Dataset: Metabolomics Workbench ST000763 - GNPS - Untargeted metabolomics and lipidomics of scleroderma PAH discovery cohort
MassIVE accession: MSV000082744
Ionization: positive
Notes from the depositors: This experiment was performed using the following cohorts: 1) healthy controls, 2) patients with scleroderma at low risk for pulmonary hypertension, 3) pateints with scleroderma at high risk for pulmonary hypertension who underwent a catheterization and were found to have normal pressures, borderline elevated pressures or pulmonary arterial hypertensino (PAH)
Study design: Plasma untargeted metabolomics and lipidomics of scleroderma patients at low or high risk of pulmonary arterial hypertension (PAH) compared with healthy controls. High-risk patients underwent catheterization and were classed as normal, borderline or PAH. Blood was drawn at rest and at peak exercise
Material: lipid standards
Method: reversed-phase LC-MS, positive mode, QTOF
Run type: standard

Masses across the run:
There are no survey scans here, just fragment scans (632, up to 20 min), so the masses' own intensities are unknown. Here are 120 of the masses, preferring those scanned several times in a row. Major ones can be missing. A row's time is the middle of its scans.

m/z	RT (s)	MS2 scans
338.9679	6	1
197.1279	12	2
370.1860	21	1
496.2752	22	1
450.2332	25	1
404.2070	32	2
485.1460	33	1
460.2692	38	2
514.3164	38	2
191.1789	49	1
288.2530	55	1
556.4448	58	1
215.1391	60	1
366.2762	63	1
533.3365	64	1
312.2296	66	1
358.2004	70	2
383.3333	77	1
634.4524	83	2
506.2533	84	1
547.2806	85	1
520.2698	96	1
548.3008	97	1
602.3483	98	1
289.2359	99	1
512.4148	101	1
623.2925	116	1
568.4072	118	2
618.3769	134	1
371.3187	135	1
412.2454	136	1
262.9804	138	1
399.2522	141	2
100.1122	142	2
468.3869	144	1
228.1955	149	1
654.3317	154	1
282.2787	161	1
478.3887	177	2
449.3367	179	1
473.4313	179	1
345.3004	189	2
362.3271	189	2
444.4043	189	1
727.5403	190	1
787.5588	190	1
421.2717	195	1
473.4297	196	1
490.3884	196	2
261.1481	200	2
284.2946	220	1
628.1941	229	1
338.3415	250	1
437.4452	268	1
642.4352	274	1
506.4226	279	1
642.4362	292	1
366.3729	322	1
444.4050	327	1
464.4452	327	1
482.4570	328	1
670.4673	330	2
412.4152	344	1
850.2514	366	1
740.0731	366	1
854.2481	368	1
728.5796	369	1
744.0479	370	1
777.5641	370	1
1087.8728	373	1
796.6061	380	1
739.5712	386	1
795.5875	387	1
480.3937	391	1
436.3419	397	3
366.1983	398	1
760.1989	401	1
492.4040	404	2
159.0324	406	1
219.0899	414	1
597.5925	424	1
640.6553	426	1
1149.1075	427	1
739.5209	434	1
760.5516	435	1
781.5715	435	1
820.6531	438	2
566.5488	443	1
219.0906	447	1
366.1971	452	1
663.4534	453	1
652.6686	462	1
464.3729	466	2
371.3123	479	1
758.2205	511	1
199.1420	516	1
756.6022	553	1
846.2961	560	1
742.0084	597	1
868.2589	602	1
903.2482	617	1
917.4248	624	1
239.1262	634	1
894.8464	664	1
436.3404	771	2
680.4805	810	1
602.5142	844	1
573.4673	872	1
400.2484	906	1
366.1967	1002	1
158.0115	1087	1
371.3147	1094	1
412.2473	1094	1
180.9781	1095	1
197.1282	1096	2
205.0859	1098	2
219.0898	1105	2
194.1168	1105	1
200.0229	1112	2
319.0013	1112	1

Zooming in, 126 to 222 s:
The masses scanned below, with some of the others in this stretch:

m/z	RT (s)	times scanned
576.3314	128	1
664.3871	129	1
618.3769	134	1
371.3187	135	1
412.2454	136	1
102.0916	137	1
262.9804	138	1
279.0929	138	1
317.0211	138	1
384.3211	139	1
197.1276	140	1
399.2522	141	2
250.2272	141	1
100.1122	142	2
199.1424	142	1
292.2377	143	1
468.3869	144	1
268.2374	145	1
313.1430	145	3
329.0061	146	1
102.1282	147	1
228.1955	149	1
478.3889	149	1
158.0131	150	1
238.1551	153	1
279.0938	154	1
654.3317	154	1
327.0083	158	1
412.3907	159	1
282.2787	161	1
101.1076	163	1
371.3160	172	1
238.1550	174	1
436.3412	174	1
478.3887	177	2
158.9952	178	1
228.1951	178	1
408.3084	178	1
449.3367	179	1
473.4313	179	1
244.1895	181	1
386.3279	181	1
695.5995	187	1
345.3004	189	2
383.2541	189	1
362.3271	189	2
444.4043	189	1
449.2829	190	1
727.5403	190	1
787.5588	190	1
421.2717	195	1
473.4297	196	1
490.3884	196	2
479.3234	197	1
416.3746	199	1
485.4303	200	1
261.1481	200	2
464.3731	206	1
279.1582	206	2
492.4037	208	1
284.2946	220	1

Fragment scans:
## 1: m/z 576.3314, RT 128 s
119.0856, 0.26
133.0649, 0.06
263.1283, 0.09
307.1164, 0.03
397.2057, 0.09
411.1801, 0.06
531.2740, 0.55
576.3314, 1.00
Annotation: Precursor loses C2H7N to 531.2740. Low-mass fragments fit 119.0856 C9H11+. Formula candidates: C35H46NO6+ 0.18.

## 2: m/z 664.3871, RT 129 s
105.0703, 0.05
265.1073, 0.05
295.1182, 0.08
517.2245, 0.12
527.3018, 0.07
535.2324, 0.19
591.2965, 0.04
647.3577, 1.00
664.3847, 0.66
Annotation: Precursor loses NH3 to 647.3577.

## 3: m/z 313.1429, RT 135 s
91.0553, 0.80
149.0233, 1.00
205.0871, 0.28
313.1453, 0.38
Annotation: Likely Benzyl butyl phthalate, CCCCOC(=O)c1ccccc1C(=O)OCc1ccccc1 or a close isomer (C19H20O4, [M+H]+). Estimated probability 0.81.
Ranked candidates for C19H20O4 [M+H]+: Benzyl butyl phthalate, CCCCOC(=O)c1ccccc1C(=O)OCc1ccccc1, p=0.45; not listed, p=0.55
Annotated peaks: 313.1453 C19H21O4+ (precursor); 205.0871 C12H13O3+; 149.0233 C8H5O3+; 91.0553 C7H7+

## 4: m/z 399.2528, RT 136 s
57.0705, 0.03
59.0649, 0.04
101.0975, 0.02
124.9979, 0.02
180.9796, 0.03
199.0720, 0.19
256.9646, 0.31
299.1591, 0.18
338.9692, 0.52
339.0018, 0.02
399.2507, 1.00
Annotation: Ion formula probably C18H40O7P+.

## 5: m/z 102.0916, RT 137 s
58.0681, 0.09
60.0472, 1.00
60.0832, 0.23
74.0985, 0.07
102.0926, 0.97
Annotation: Ion formula probably C5H12NO+.

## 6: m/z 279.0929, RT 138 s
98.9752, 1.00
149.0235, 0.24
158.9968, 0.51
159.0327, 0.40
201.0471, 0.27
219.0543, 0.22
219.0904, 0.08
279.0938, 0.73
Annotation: Composition C18H16OP+; not identified further. Some main peaks are unassigned, so the spectrum may be mixed.

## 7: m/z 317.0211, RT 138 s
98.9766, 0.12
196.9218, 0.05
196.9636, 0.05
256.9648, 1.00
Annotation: Reads as inorganic or metal-containing ion. Estimated probability 0.80.

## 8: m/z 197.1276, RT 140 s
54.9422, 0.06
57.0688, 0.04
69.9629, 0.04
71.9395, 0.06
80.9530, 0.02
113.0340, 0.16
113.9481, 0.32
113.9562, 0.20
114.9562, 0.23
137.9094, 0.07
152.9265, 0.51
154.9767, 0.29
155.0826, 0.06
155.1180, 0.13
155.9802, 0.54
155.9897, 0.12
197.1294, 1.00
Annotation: Ion formula probably C10H17N2O2+. A better scan would help confirm this.

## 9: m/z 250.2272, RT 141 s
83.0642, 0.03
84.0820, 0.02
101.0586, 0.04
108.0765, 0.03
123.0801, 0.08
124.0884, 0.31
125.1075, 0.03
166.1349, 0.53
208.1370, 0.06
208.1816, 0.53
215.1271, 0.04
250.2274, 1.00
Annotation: Precursor loses C3H6 to 208.1816. Low-mass fragments fit 125.1075 C7H13N2+.

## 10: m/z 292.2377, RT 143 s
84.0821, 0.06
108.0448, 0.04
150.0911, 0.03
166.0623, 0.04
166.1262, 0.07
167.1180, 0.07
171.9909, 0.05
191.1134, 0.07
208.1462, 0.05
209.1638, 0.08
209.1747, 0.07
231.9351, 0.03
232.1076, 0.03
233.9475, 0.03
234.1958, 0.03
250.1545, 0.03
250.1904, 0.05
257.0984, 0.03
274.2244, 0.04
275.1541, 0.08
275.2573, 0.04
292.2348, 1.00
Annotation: Precursor loses C3H6 to 250.1904. Low-mass fragments fit 84.0821 C5H10N+. Possible markers: 84.0821 (lysine or pipecolate immonium).

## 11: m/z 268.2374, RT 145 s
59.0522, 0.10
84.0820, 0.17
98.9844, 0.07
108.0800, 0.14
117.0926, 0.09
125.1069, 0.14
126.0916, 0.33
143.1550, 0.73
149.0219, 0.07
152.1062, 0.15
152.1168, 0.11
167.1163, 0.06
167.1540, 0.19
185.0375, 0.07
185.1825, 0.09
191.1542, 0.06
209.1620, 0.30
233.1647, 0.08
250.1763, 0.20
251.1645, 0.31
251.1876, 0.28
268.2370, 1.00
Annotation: Low-mass fragments fit 143.1550 C8H19N2+, 84.0820 C5H10N+. Possible markers: 84.0820 (lysine or pipecolate immonium).

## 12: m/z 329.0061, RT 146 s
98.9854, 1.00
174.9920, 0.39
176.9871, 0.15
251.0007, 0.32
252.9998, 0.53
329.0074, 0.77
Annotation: Ion formula probably C9H19Cl3O4P+. What was isolated is the M+2 isotope of that ion.

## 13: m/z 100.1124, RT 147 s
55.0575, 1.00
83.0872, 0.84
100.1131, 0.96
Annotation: Composition C6H14N+; not identified further.

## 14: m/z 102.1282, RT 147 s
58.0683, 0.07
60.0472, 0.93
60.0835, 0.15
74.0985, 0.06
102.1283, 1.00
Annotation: Ion formula probably C6H16N+.

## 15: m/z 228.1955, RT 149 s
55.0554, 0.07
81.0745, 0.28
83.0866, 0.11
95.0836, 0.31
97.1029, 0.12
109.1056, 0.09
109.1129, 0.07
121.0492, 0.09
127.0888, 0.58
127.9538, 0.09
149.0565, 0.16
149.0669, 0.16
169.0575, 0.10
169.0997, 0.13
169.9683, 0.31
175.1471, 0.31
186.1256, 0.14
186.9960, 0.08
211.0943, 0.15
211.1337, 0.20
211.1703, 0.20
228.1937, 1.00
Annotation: Precursor loses NH3 to 211.1703. Low-mass fragments fit 83.0866 C6H11+, 55.0554 C4H7+.

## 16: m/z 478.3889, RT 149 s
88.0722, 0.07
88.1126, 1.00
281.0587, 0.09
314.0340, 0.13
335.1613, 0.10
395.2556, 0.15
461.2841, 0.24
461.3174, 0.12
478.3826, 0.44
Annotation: Ion formula probably C29H52NO4+. Estimated probability 0.74.
Annotated peaks: 88.1126 C5H14N+

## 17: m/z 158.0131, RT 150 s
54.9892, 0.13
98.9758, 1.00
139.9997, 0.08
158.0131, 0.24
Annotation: Reads as inorganic or metal-containing ion. Estimated probability 0.80.

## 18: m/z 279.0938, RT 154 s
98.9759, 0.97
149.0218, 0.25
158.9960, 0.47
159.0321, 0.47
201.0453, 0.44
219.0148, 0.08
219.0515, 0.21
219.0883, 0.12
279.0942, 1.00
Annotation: Composition C18H16OP+; not identified further. Some main peaks are unassigned, so the spectrum may be mixed.

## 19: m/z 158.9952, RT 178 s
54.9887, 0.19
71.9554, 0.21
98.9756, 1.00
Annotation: Reads as inorganic or metal-containing ion. Estimated probability 0.80.

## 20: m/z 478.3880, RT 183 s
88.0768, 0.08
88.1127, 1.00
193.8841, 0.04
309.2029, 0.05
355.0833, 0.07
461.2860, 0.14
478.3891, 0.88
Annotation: Composition C29H52NO4+; not identified further. A better scan would help confirm this. Estimated probability 0.95.
Annotated peaks: 478.3891 C29H52NO4+ (precursor); 88.1127 C5H14N+; 88.0768 C4H10NO+

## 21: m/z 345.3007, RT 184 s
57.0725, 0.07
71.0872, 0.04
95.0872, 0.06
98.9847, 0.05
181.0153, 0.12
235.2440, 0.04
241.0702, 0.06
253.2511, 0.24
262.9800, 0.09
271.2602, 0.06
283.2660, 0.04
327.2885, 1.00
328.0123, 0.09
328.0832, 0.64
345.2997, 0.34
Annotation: Tentatively the lipid MG 17:0 (C20H40O4, [M+H]+). A better scan would help confirm this. Estimated probability 0.50.
Annotated peaks: 345.2997 C20H41O4+ (precursor); 327.2885 C20H39O3+; 253.2511 C17H33O+; 235.2440 C17H31+

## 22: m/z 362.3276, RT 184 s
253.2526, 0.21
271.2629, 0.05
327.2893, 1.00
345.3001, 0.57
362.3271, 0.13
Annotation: Appears at about the same time as scan 21, and together they fit one molecule, C20H40O4, as [M+H]+ there and [M+NH4]+ here. Likely the lipid MG 17:0 (C20H40O4, [M+NH4]+). Estimated probability 0.83.
Annotated peaks: 362.3271 C20H44NO4+ (precursor); 345.3001 C20H41O4+; 327.2893 C20H39O3+; 271.2629 C17H35O2+; 253.2526 C17H33O+

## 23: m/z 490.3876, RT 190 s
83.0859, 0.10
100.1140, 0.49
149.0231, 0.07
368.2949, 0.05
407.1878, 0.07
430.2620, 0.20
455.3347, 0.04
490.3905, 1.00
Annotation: Ion formula probably C30H52NO4+. A better scan would help confirm this.

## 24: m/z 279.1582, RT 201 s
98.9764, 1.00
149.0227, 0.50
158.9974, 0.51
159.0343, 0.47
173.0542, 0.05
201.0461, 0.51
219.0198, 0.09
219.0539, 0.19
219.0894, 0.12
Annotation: Likely calcium adduct ion: CaC10H27N2O4+. Estimated probability 0.73.

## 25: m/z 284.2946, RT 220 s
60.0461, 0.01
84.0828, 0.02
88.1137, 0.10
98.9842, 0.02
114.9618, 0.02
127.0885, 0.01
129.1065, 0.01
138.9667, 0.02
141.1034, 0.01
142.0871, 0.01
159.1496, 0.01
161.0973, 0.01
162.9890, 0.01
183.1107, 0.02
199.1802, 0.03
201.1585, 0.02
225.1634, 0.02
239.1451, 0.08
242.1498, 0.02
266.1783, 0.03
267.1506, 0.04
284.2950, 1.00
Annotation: Composition C18H38NO+; not identified further.

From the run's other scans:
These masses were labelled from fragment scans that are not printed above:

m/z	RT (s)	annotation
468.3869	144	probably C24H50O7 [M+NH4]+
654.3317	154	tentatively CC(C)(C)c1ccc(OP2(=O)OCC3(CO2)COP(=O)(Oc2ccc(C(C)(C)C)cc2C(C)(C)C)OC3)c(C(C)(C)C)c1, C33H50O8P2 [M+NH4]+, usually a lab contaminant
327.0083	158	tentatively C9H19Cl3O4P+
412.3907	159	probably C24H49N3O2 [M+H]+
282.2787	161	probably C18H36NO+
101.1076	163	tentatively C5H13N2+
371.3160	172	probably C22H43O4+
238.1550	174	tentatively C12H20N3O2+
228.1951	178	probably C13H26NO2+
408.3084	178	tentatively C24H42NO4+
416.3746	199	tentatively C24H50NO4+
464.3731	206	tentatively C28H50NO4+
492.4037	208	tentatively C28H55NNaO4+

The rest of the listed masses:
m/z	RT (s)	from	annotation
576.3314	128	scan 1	not assigned
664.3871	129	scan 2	not assigned
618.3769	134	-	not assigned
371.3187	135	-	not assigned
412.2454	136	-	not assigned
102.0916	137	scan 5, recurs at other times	tentatively C5H12NO+ (perhaps background, or a peak's tail)
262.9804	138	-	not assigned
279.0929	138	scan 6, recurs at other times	probably C18H16OP+ (the spectrum may be mixed) (perhaps background, or a peak's tail)
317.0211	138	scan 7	probably an inorganic or metal-containing ion
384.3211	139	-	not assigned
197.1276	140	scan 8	tentatively C10H17N2O2+
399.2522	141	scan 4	tentatively C18H40O7P+
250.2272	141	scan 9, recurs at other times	not assigned (perhaps background, or a peak's tail)
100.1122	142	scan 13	probably C6H14N+
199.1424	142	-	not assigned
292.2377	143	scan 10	not assigned
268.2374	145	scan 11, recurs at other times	not assigned (perhaps background, or a peak's tail)
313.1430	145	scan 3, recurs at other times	likely Benzyl butyl phthalate or an isomer, C19H20O4 [M+H]+, usually a lab contaminant (perhaps background, or a peak's tail)
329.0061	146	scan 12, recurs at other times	perhaps an isotope peak of C9H19Cl3O4P+ (perhaps background, or a peak's tail)
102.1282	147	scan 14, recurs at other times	tentatively C6H16N+ (perhaps background, or a peak's tail)
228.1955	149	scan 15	not assigned
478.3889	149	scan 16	tentatively C29H52NO4+
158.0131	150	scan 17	probably an inorganic or metal-containing ion
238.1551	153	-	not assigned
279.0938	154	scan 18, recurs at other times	probably C18H16OP+ (the spectrum may be mixed) (perhaps background, or a peak's tail)
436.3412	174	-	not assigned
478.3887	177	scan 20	probably C29H52NO4+
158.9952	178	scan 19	probably an inorganic or metal-containing ion
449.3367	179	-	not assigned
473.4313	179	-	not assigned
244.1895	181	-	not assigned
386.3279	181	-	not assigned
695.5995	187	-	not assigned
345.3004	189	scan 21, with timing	probably [M+H]+ of the molecule that gives 362.3271 (likely MG 17:0)
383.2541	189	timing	probably [M+K]+ of the molecule that gives 362.3271 (likely MG 17:0)
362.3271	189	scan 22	likely MG 17:0, C20H40O4 [M+NH4]+
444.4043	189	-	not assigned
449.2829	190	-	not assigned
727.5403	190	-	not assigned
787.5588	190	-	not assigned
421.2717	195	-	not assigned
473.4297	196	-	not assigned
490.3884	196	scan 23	tentatively C30H52NO4+
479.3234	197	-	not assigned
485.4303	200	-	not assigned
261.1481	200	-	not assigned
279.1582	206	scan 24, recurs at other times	probably a calcium adduct ion (perhaps background, or a peak's tail)
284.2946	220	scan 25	probably C18H38NO+

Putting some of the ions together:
- At 189 s, 3 masses probably come from one molecule, likely MG 17:0 (C20H40O4): 362.3271 [M+NH4]+, 345.3004 [M+H]+ and 383.2541 [M+K]+.